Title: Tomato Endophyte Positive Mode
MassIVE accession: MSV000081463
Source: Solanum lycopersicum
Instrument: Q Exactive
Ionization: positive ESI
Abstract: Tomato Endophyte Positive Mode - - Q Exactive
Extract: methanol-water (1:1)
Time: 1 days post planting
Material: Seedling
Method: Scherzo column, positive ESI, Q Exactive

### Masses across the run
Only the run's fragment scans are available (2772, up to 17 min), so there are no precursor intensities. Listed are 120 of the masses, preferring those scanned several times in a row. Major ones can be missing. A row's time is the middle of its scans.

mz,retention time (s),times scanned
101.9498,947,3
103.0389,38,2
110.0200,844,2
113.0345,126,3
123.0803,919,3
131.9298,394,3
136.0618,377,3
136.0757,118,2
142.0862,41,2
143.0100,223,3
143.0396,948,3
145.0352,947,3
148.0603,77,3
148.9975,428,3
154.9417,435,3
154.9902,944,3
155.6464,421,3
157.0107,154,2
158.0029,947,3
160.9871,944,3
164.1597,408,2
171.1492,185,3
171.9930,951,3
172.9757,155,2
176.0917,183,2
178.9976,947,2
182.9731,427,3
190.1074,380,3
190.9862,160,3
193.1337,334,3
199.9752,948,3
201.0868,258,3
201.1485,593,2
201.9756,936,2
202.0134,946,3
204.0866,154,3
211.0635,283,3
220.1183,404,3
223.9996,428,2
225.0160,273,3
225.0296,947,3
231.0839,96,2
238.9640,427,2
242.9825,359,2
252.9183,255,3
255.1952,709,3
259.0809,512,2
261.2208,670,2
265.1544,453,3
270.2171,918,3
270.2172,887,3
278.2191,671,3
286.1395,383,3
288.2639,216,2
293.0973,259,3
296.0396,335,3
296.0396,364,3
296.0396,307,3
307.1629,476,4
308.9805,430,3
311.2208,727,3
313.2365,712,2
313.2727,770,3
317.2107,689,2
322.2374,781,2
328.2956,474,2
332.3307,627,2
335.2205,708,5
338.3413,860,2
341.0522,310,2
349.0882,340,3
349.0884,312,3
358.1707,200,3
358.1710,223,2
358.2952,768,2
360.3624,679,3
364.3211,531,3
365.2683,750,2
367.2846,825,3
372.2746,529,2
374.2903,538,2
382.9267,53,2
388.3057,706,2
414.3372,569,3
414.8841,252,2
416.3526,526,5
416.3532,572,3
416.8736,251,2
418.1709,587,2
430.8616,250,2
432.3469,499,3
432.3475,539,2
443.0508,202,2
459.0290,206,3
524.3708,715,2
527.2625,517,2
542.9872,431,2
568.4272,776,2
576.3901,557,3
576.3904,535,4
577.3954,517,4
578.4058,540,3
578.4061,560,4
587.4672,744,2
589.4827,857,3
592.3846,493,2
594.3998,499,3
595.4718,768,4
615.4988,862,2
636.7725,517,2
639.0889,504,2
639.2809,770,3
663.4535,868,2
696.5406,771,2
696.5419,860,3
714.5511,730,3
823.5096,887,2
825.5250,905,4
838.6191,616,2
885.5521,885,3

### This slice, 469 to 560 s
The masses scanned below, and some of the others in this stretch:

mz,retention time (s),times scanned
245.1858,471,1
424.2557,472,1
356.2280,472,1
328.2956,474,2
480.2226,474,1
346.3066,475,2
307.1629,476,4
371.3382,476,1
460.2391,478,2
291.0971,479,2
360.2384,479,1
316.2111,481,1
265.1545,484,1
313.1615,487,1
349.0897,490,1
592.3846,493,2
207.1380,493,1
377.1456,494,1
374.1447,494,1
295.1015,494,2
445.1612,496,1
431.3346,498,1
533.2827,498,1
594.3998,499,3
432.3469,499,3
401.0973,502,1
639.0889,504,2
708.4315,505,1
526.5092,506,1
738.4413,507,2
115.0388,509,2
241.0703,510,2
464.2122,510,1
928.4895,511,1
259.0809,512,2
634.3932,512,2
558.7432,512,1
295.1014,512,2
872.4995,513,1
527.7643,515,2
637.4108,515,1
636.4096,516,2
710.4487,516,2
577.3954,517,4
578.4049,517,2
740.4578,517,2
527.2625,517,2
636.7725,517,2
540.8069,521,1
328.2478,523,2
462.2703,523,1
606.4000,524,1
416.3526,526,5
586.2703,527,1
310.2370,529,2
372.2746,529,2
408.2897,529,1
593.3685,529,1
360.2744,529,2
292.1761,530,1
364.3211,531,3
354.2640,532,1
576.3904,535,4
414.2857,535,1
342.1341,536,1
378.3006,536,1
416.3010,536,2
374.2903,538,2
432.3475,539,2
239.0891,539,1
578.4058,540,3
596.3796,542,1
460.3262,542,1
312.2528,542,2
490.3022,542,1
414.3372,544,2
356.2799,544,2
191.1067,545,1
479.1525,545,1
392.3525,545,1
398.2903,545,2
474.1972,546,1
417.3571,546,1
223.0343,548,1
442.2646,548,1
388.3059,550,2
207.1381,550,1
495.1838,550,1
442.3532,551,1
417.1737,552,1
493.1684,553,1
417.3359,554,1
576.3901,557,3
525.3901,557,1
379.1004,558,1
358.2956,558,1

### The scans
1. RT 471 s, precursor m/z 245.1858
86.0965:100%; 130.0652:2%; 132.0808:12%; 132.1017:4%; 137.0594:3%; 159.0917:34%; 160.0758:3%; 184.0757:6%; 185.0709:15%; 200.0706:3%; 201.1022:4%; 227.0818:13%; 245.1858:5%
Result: Tentatively Leucylleucine, CC(C)CC(N)C(=O)NC(CC(C)C)C(=O)O or a related isomer (C12H24N2O3, [M+H]+). Likely class: Carboxylic acids and derivatives. This scan alone may not settle the call.
Fragment ions: m/z 245.1858 C12H25N2O3+ precursor; m/z 132.0808 C9H10N+; m/z 86.0965 C5H12N+
Ranked candidates for C12H24N2O3 [M+H]+: Leucylleucine, CC(C)CC(N)C(=O)NC(CC(C)C)C(=O)O (0.15); H-Leu-Ile-OH, CCC(C)C(NC(=O)C(N)CC(C)C)C(=O)O (0.13); Isoleucylisoleucine, CCC(C)C(N)C(=O)NC(C(=O)O)C(C)CC (0.04); H-Ile-Leu-OH, CCC(C)C(N)C(=O)NC(CC(C)C)C(=O)O (0.04); something else (0.64)

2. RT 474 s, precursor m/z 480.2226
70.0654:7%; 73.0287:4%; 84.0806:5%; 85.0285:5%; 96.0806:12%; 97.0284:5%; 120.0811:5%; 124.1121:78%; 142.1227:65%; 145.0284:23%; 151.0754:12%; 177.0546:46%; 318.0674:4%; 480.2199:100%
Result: Ranked ion formulas (unconfirmed): C24H34NO9+, score 0.84. If C24H34NO9+: assigned product ions: 177.0546 C10H9O3+, 151.0754 C9H11O2+, 145.0284 C9H5O2+, 97.0284 C5H5O2+, 85.0285 C4H5O2+, 73.0287 C3H5O2+.

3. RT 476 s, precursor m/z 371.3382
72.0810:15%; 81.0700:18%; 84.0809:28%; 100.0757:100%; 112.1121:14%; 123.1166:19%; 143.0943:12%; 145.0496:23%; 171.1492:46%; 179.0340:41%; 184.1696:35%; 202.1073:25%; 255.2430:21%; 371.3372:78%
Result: Tentative composition C20H43N4O2+. This scan alone may not settle the call.
Fragment ions: m/z 371.3372 C20H43N4O2+ precursor; m/z 255.2430 C15H31N2O+; m/z 184.1696 C11H22NO+; m/z 171.1492 C9H19N2O+; m/z 123.1166 C9H15+; m/z 112.1121 C7H14N+; m/z 100.0757 C5H10NO+; m/z 84.0809 C5H10N+; m/z 81.0700 C6H9+; m/z 72.0810 C4H10N+

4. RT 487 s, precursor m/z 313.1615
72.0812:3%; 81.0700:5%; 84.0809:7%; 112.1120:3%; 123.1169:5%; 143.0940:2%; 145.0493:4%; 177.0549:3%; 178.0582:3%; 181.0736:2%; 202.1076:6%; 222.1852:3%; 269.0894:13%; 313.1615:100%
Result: Low-mass fragments fit 123.1169 C9H15+, 112.1120 C7H14N+, 84.0809 C5H10N+, 81.0700 C6H9+, 72.0812 C4H10N+.

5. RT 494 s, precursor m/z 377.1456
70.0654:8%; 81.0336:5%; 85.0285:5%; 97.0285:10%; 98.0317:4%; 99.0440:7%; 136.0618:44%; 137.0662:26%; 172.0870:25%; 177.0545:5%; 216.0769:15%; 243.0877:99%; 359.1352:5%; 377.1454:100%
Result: [M+H]+ of C17H20N4O6; probably Riboflavin, Cc1cc2nc3c(=O)[nH]c(=O)nc-3n(CC(O)C(O)C(O)CO)c2cc1C or a near isomer. This scan alone may not settle the call.
Fragment ions: m/z 377.1454 C17H21N4O6+ precursor; m/z 359.1352 C17H19N4O5+; m/z 243.0877 C12H11N4O2+; m/z 216.0769 C11H10N3O2+; m/z 177.0545 C10H9O3+; m/z 172.0870 C10H10N3+; m/z 99.0440 C5H7O2+; m/z 97.0285 C5H5O2+; m/z 85.0285 C4H5O2+; m/z 81.0336 C5H5O+; m/z 70.0654 C4H8N+
Ranked candidates for C17H20N4O6 [M+H]+: Riboflavin, Cc1cc2nc3c(=O)[nH]c(=O)nc-3n(CC(O)C(O)C(O)CO)c2cc1C (0.40); something else (0.60)

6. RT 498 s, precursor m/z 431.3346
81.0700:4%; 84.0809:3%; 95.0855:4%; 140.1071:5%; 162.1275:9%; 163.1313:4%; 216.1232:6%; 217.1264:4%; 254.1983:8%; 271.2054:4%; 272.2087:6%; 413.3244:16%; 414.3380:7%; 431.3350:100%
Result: Ion C27H44NO3+, likely [M+H]+ of C27H43NO3; structure open. What was isolated is the M+1 isotope of that ion.

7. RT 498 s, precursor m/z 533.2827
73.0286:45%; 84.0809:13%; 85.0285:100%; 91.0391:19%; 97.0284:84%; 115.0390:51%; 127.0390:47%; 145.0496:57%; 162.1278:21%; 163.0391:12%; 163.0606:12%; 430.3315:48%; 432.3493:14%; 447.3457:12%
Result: Ranked ion formulas (unconfirmed): C26H42N2NaO8+, score 0.20. Low-mass fragments fit 162.1278 C11H16N+, 127.0390 C6H7O3+, 115.0390 C5H7O3+, 97.0284 C5H5O2+, 91.0391 C3H7O3+, 85.0285 C4H5O2+, 84.0809 C5H10N+, 73.0286 C3H5O2+.

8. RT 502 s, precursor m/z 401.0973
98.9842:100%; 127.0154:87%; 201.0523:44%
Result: Tentative composition C10H27O12P2+.
Fragment ions: m/z 201.0523 C5H14O6P+; m/z 127.0154 C2H8O4P+; m/z 98.9842 H4O4P+

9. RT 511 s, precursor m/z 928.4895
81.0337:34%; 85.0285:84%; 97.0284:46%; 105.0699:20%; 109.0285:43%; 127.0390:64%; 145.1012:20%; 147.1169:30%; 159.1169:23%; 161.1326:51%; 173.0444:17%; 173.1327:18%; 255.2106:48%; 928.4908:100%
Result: Tentative composition C46H74NO18+. Likely class: Steroids and steroid derivatives.
Fragment ions: m/z 928.4908 C46H74NO18+ precursor; m/z 255.2106 C19H27+; m/z 173.1327 C13H17+; m/z 173.0444 C7H9O5+; m/z 161.1326 C12H17+; m/z 159.1169 C12H15+; m/z 147.1169 C11H15+; m/z 145.1012 C11H13+; m/z 127.0390 C6H7O3+; m/z 109.0285 C6H5O2+; m/z 105.0699 C8H9+; m/z 97.0284 C5H5O2+; m/z 85.0285 C4H5O2+; m/z 81.0337 C5H5O+

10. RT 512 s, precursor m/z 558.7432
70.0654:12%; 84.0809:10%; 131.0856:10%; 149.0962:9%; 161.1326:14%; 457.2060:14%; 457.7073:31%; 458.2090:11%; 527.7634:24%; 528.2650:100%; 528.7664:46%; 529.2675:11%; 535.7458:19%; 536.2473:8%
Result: Low-mass fragments fit 161.1326 C12H17+, 149.0962 C10H13O+, 131.0856 C10H11+, 84.0809 C5H10N+, 70.0654 C4H8N+.

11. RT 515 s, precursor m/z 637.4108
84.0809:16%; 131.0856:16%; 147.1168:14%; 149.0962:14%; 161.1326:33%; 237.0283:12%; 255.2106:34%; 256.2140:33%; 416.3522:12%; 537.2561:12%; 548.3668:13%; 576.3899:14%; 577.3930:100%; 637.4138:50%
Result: Tentative composition C35H58NO9+. What was isolated is the M+1 isotope of that ion.

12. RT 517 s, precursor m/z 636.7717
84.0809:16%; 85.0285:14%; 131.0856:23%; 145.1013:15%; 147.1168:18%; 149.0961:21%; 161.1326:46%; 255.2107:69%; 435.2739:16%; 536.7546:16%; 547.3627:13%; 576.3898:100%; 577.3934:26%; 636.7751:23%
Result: Low-mass fragments fit 161.1326 C12H17+, 149.0961 C10H13O+, 147.1168 C11H15+, 145.1013 C11H13+, 131.0856 C10H11+, 85.0285 C4H5O2+, 84.0809 C5H10N+.

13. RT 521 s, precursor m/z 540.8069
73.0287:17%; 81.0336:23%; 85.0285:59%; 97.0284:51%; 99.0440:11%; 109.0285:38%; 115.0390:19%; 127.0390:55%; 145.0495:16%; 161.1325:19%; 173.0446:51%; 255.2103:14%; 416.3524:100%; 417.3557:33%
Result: Low-mass fragments fit 161.1325 C12H17+, 127.0390 C6H7O3+, 115.0390 C5H7O3+, 109.0285 C6H5O2+, 99.0440 C5H7O2+, 97.0284 C5H5O2+, 85.0285 C4H5O2+, 81.0336 C5H5O+, 73.0287 C3H5O2+.

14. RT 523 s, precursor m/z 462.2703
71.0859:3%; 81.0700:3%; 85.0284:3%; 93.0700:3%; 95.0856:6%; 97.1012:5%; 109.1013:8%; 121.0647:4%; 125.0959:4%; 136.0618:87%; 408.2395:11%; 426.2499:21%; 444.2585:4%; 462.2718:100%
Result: Tentative composition C23H36N5O5+.
Fragment ions: m/z 462.2718 C23H36N5O5+ precursor; m/z 444.2585 C23H34N5O4+; m/z 426.2499 C23H32N5O3+; m/z 408.2395 C23H30N5O2+; m/z 136.0618 C5H6N5+; m/z 125.0959 C8H13O+; m/z 121.0647 C8H9O+; m/z 109.1013 C8H13+; m/z 97.1012 C7H13+; m/z 95.0856 C7H11+

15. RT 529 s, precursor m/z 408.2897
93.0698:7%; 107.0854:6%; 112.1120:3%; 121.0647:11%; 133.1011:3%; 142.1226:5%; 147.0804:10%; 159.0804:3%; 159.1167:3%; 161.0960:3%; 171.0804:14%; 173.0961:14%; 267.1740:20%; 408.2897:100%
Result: Ion C27H38NO2+, likely [M+H]+ of C27H37NO2; structure open.
Fragment ions: m/z 408.2897 C27H38NO2+ precursor; m/z 267.1740 C19H23O+; m/z 173.0961 C12H13O+; m/z 171.0804 C12H11O+; m/z 161.0960 C11H13O+; m/z 159.1167 C12H15+; m/z 159.0804 C11H11O+; m/z 147.0804 C10H11O+; m/z 142.1226 C8H16NO+; m/z 133.1011 C10H13+; m/z 121.0647 C8H9O+; m/z 112.1120 C7H14N+; m/z 107.0854 C8H11+; m/z 93.0698 C7H9+

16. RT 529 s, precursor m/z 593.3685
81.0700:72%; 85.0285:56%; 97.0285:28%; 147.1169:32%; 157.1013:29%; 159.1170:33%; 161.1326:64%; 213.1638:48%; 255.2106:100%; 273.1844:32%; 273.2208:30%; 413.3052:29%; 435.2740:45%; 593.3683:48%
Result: Ion C33H53O9+, likely [M+H]+ of C33H52O9; structure open.
Fragment ions: m/z 593.3683 C33H53O9+ precursor; m/z 435.2740 C25H39O6+; m/z 413.3052 C27H41O3+; m/z 273.2208 C19H29O+; m/z 273.1844 C18H25O2+; m/z 255.2106 C19H27+; m/z 213.1638 C16H21+; m/z 161.1326 C12H17+; m/z 159.1170 C12H15+; m/z 157.1013 C12H13+; m/z 147.1169 C11H15+; m/z 97.0285 C5H5O2+; m/z 85.0285 C4H5O2+; m/z 81.0700 C6H9+

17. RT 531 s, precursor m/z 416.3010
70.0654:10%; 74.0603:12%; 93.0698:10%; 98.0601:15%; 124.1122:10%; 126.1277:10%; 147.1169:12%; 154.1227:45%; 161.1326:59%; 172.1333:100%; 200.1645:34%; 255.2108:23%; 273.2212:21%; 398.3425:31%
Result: Tentative composition C22H42NO6+. The call may need more than this one scan.
Fragment ions: m/z 273.2212 C19H29O+; m/z 255.2108 C19H27+; m/z 200.1645 C11H22NO2+; m/z 172.1333 C9H18NO2+; m/z 161.1326 C12H17+; m/z 154.1227 C9H16NO+; m/z 147.1169 C11H15+; m/z 93.0698 C7H9+

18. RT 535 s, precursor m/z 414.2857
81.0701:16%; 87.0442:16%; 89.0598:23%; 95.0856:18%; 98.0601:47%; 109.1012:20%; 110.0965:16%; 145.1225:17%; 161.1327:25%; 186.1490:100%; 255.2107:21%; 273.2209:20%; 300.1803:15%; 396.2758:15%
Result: Tentative composition C22H40NO6+. This scan alone may not settle the call.
Fragment ions: m/z 396.2758 C22H38NO5+; m/z 300.1803 C15H26NO5+; m/z 273.2209 C19H29O+; m/z 255.2107 C19H27+; m/z 186.1490 C10H20NO2+; m/z 161.1327 C12H17+; m/z 145.1225 C8H17O2+; m/z 110.0965 C7H12N+; m/z 109.1012 C8H13+; m/z 98.0601 C5H8NO+; m/z 95.0856 C7H11+; m/z 87.0442 C4H7O2+; m/z 81.0701 C6H9+

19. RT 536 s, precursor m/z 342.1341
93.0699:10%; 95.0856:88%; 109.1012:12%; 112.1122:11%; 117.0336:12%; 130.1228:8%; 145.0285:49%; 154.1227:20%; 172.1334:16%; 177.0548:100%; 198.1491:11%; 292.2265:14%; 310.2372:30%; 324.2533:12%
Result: Tentative composition C19H20NO5+.
Fragment ions: m/z 177.0548 C10H9O3+; m/z 145.0285 C9H5O2+; m/z 117.0336 C8H5O+; m/z 112.1122 C7H14N+; m/z 109.1012 C8H13+; m/z 95.0856 C7H11+; m/z 93.0699 C7H9+
Ranked candidates for C19H19NO5 [M+H]+: COc1cc(C=CNC(=O)C=Cc2ccc(O)c(OC)c2)ccc1O (0.16); something else (0.84)

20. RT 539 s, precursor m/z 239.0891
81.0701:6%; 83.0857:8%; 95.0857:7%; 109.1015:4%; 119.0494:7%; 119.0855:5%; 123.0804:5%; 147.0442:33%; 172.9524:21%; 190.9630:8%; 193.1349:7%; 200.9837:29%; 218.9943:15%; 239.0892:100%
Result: Tentative composition C10H16NaO5+. This scan alone may not settle the call.

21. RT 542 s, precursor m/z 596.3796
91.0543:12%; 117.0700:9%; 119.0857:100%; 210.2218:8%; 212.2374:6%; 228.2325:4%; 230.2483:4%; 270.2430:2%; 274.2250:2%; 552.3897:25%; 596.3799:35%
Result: Ranked ion formulas (unconfirmed): C32H54NO9+, score 0.86. If C32H54NO9+: fragments: 552.3897 C31H54NO7+, 230.2483 C14H32NO+, 228.2325 C14H30NO+, 212.2374 C14H30N+, 210.2218 C14H28N+, 119.0857 C9H11+, 117.0700 C9H9+, 91.0543 C7H7+. Precursor loses CO2 to 552.3897.

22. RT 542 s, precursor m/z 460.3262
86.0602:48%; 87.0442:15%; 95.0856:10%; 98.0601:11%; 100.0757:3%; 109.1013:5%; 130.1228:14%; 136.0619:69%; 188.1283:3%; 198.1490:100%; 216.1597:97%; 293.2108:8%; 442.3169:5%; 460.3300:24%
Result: Tentative composition C24H46NO7+.
Fragment ions: m/z 460.3300 C24H46NO7+ precursor; m/z 442.3169 C24H44NO6+; m/z 216.1597 C11H22NO3+; m/z 198.1490 C11H20NO2+; m/z 130.1228 C7H16NO+; m/z 109.1013 C8H13+; m/z 98.0601 C5H8NO+; m/z 95.0856 C7H11+; m/z 87.0442 C4H7O2+; m/z 86.0602 C4H8NO+

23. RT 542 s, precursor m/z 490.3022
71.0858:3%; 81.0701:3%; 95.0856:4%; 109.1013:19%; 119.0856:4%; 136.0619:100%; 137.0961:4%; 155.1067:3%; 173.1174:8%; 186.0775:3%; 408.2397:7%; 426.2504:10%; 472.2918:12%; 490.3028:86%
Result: Ion C25H40N5O5+, likely [M+H]+ of C25H39N5O5; structure open.
Fragment ions: m/z 490.3028 C25H40N5O5+ precursor; m/z 472.2918 C25H38N5O4+; m/z 426.2504 C23H32N5O3+; m/z 408.2397 C23H30N5O2+; m/z 173.1174 C9H17O3+; m/z 136.0619 C5H6N5+; m/z 109.1013 C8H13+

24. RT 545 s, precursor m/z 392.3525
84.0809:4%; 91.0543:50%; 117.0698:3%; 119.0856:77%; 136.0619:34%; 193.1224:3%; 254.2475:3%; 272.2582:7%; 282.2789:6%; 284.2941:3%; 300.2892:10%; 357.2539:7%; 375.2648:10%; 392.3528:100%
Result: Tentative composition C25H46NO2+.
Fragment ions: m/z 392.3528 C25H46NO2+ precursor; m/z 300.2892 C18H38NO2+; m/z 284.2941 C18H38NO+; m/z 282.2789 C18H36NO+; m/z 272.2582 C16H34NO2+; m/z 119.0856 C9H11+; m/z 117.0698 C9H9+; m/z 91.0543 C7H7+; m/z 84.0809 C5H10N+

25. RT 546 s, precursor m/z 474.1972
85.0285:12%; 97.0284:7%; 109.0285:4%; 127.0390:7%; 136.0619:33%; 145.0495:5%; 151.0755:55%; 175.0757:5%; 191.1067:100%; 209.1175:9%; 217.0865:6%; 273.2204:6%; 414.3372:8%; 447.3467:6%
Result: Tentative composition C21H32NO11+.
Fragment ions: m/z 217.0865 C13H13O3+; m/z 209.1175 C12H17O3+; m/z 191.1067 C12H15O2+; m/z 175.0757 C11H11O2+; m/z 151.0755 C9H11O2+; m/z 145.0495 C6H9O4+; m/z 127.0390 C6H7O3+; m/z 109.0285 C6H5O2+; m/z 97.0284 C5H5O2+; m/z 85.0285 C4H5O2+

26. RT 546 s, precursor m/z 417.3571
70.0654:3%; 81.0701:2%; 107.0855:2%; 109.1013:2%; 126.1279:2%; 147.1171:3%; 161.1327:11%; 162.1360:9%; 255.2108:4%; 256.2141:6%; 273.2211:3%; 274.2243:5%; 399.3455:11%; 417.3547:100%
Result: Tentative composition C27H46NO2+. What was isolated is the M+1 isotope of that ion.

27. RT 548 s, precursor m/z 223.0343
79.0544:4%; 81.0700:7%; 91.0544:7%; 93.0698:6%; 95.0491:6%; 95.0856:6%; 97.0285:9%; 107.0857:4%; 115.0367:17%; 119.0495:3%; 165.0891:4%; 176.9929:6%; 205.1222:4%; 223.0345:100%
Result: Tentative composition C5H13NaO6P+. This ion alone may not settle the call.

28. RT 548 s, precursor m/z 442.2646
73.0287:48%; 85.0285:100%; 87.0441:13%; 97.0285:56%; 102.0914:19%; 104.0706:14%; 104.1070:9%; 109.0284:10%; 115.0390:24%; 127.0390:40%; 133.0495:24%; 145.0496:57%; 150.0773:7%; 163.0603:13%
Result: [M+NH4]+ of C19H36O10; probably CCCCCCCCOC1OC(COC2OCC(O)C(O)C2O)C(O)C(O)C1O or a near isomer. Likely class: Fatty Acyls.
Fragment ions: m/z 163.0603 C6H11O5+; m/z 145.0496 C6H9O4+; m/z 133.0495 C5H9O4+; m/z 127.0390 C6H7O3+; m/z 115.0390 C5H7O3+; m/z 109.0284 C6H5O2+; m/z 97.0285 C5H5O2+; m/z 87.0441 C4H7O2+; m/z 85.0285 C4H5O2+; m/z 73.0287 C3H5O2+

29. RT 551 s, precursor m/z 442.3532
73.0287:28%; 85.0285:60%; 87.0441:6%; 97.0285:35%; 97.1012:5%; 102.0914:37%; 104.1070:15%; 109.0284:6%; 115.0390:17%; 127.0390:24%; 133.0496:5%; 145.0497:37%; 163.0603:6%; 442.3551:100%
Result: Tentative composition C25H48NO5+. This scan alone may not settle the call.
Fragment ions: m/z 442.3551 C25H48NO5+ precursor; m/z 163.0603 C6H11O5+; m/z 145.0497 C6H9O4+; m/z 133.0496 C5H9O4+; m/z 127.0390 C6H7O3+; m/z 115.0390 C5H7O3+; m/z 109.0284 C6H5O2+; m/z 104.1070 C5H14NO+; m/z 102.0914 C5H12NO+; m/z 97.1012 C7H13+; m/z 97.0285 C5H5O2+; m/z 87.0441 C4H7O2+; m/z 85.0285 C4H5O2+; m/z 73.0287 C3H5O2+

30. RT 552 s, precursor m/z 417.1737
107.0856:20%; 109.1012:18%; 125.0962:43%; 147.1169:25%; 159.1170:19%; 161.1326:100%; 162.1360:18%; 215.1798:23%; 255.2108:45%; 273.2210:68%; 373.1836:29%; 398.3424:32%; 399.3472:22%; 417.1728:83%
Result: Precursor loses CO2 to 373.1836. Low-mass fragments fit 161.1326 C12H17+, 159.1170 C12H15+, 147.1169 C11H15+, 125.0962 C8H13O+, 109.1012 C8H13+, 107.0856 C8H11+.

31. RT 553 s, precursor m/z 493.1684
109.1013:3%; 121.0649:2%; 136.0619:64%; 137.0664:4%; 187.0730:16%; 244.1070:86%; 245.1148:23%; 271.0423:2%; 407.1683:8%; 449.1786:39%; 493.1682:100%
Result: Ion C22H30NaO11+, likely [M+Na]+ of C22H30O11; structure open.
Fragment ions: m/z 493.1682 C22H30NaO11+ precursor; m/z 449.1786 C21H30NaO9+; m/z 407.1683 C19H28NaO8+; m/z 245.1148 C13H18NaO3+; m/z 244.1070 C13H17NaO3+•; m/z 187.0730 C10H12NaO2+

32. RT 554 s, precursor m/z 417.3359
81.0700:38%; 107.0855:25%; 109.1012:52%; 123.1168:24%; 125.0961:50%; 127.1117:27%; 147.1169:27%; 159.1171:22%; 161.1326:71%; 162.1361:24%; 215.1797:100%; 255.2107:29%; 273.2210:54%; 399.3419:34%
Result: Low-mass fragments fit 161.1326 C12H17+, 159.1171 C12H15+, 147.1169 C11H15+, 127.1117 C8H15O+, 125.0961 C8H13O+, 123.1168 C9H15+, 109.1012 C8H13+, 107.0855 C8H11+, 81.0700 C6H9+.

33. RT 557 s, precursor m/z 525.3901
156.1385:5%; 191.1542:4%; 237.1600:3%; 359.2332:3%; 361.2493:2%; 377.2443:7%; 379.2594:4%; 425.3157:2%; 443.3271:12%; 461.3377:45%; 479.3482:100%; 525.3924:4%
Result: Precursor loses C2H6O to 479.3482. Low-mass fragments fit 156.1385 C9H18NO+.

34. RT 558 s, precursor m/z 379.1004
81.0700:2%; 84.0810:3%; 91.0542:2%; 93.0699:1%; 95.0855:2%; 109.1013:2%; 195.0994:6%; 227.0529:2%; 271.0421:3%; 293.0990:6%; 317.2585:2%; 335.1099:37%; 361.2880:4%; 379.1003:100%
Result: Ion C16H20NaO9+, likely [M+Na]+ of C16H20O9; structure open.
Fragment ions: m/z 379.1003 C16H20NaO9+ precursor; m/z 335.1099 C15H20NaO7+; m/z 293.0990 C13H18NaO6+; m/z 271.0421 C9H12NaO8+; m/z 227.0529 C8H12NaO6+; m/z 195.0994 C9H16NaO3+; m/z 109.1013 C8H13+; m/z 95.0855 C7H11+; m/z 91.0542 C7H7+; m/z 81.0700 C6H9+
Ranked candidates for C16H20O9 [M+Na]+: O=C(O)CC(=O)OCC1OC(OCc2ccccc2)C(O)C(O)C1O (0.49); something else (0.51)

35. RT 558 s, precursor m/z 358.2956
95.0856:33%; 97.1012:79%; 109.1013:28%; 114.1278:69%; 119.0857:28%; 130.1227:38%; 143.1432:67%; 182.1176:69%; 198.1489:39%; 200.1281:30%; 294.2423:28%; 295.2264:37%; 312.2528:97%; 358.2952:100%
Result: Composition C20H40NO4+; not identified further. This scan alone may not settle the call.
Fragment ions: m/z 358.2952 C20H40NO4+ precursor; m/z 312.2528 C18H34NO3+; m/z 295.2264 C18H31O3+; m/z 294.2423 C18H32NO2+; m/z 200.1281 C10H18NO3+; m/z 198.1489 C11H20NO2+; m/z 182.1176 C10H16NO2+; m/z 143.1432 C9H19O+; m/z 130.1227 C7H16NO+; m/z 119.0857 C9H11+; m/z 114.1278 C7H16N+; m/z 109.1013 C8H13+; m/z 97.1012 C7H13+; m/z 95.0856 C7H11+

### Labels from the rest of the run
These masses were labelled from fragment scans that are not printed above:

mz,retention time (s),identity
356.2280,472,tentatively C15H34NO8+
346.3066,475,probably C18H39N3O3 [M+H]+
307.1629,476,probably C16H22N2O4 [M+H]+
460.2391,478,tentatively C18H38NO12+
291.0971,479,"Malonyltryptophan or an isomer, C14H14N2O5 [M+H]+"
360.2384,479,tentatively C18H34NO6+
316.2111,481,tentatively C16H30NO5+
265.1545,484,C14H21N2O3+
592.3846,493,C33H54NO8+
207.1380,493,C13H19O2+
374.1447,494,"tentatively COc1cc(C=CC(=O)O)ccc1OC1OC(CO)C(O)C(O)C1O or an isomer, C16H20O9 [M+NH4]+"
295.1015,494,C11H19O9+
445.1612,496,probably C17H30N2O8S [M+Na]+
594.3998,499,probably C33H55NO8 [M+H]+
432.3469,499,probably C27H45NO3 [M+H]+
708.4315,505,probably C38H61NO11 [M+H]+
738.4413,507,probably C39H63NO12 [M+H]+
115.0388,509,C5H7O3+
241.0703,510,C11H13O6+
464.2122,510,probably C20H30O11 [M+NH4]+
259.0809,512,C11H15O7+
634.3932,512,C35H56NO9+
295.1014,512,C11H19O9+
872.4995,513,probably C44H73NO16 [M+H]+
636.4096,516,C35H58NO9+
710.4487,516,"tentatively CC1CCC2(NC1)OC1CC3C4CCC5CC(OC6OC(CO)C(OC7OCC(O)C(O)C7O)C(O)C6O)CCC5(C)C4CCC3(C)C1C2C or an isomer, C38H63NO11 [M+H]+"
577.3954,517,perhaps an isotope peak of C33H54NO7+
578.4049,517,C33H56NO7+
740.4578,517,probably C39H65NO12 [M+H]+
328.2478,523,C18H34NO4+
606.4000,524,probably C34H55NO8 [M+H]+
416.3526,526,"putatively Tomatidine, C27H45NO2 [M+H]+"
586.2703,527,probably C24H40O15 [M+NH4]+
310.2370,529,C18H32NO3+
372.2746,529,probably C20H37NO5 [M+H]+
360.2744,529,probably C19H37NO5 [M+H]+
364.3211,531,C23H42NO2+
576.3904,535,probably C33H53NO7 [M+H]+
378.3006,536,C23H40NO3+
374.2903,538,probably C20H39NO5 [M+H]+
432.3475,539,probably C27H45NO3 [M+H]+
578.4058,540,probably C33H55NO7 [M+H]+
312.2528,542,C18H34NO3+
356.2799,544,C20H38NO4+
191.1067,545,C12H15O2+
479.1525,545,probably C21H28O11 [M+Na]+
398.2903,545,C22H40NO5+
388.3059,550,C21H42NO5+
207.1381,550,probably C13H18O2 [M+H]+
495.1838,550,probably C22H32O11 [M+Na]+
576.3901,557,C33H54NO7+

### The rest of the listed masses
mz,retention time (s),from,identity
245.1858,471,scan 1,"tentatively Leucylleucine or an isomer, C12H24N2O3 [M+H]+"
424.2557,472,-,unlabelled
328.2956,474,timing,probably [M+H-H2O]+ of the molecule that gives 346.3066 (C18H39N3O3)
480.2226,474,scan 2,unlabelled
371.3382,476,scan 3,tentatively C20H43N4O2+
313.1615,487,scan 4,unlabelled
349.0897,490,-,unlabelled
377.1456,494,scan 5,"likely Riboflavin or an isomer, C17H20N4O6 [M+H]+"
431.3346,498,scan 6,perhaps an isotope peak of C27H44NO3+
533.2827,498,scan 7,unlabelled
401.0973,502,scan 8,tentatively C10H27O12P2+
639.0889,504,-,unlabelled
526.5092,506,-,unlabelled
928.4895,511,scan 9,tentatively C46H74NO18+
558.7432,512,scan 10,unlabelled
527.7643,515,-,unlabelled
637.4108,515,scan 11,perhaps an isotope peak of C35H58NO9+
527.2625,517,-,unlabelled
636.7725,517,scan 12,unlabelled
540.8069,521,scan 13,unlabelled
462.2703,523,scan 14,tentatively C23H36N5O5+
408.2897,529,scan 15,probably C27H37NO2 [M+H]+
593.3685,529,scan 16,probably C33H52O9 [M+H]+
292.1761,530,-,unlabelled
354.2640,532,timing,probably [M+H-H2O]+ of the molecule that gives 372.2746 (C20H37NO5)
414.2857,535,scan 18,tentatively C22H40NO6+
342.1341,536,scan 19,tentatively C19H20NO5+
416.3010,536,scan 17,tentatively C22H42NO6+
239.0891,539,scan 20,tentatively C10H16NaO5+
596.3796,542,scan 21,unlabelled
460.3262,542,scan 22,tentatively C24H46NO7+
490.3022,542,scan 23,probably C25H39N5O5 [M+H]+
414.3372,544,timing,probably [M+H-H2O]+ of the molecule that gives 432.3475 (C27H45NO3)
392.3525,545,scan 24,tentatively C25H46NO2+
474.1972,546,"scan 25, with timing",probably [M+NH4]+ of the molecule that gives 479.1525 (C21H28O11)
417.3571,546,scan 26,perhaps an isotope peak of C27H46NO2+
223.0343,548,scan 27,tentatively C5H13NaO6P+
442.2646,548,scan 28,"likely CCCCCCCCOC1OC(COC2OCC(O)C(O)C2O)C(O)C(O)C1O or an isomer, C19H36O10 [M+NH4]+"
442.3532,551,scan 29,tentatively C25H48NO5+
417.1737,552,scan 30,unlabelled
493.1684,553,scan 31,probably C22H30O11 [M+Na]+
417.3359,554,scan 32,unlabelled
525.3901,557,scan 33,unlabelled
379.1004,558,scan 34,probably C16H20O9 [M+Na]+
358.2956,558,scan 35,probably C20H40NO4+

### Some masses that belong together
- At 475 s, 2 masses probably come from one molecule, C18H39N3O3: 346.3066 [M+H]+ and 328.2956 [M+H-H2O]+.
- At 529 s, 2 masses probably come from one molecule, C20H37NO5: 372.2746 [M+H]+ and 354.2640 [M+H-H2O]+.
- At 539 s, 2 masses probably come from one molecule, C27H45NO3: 432.3475 [M+H]+ and 414.3372 [M+H-H2O]+.
- At 545 s, 2 masses probably come from one molecule, C21H28O11: 479.1525 [M+Na]+ and 474.1972 [M+NH4]+.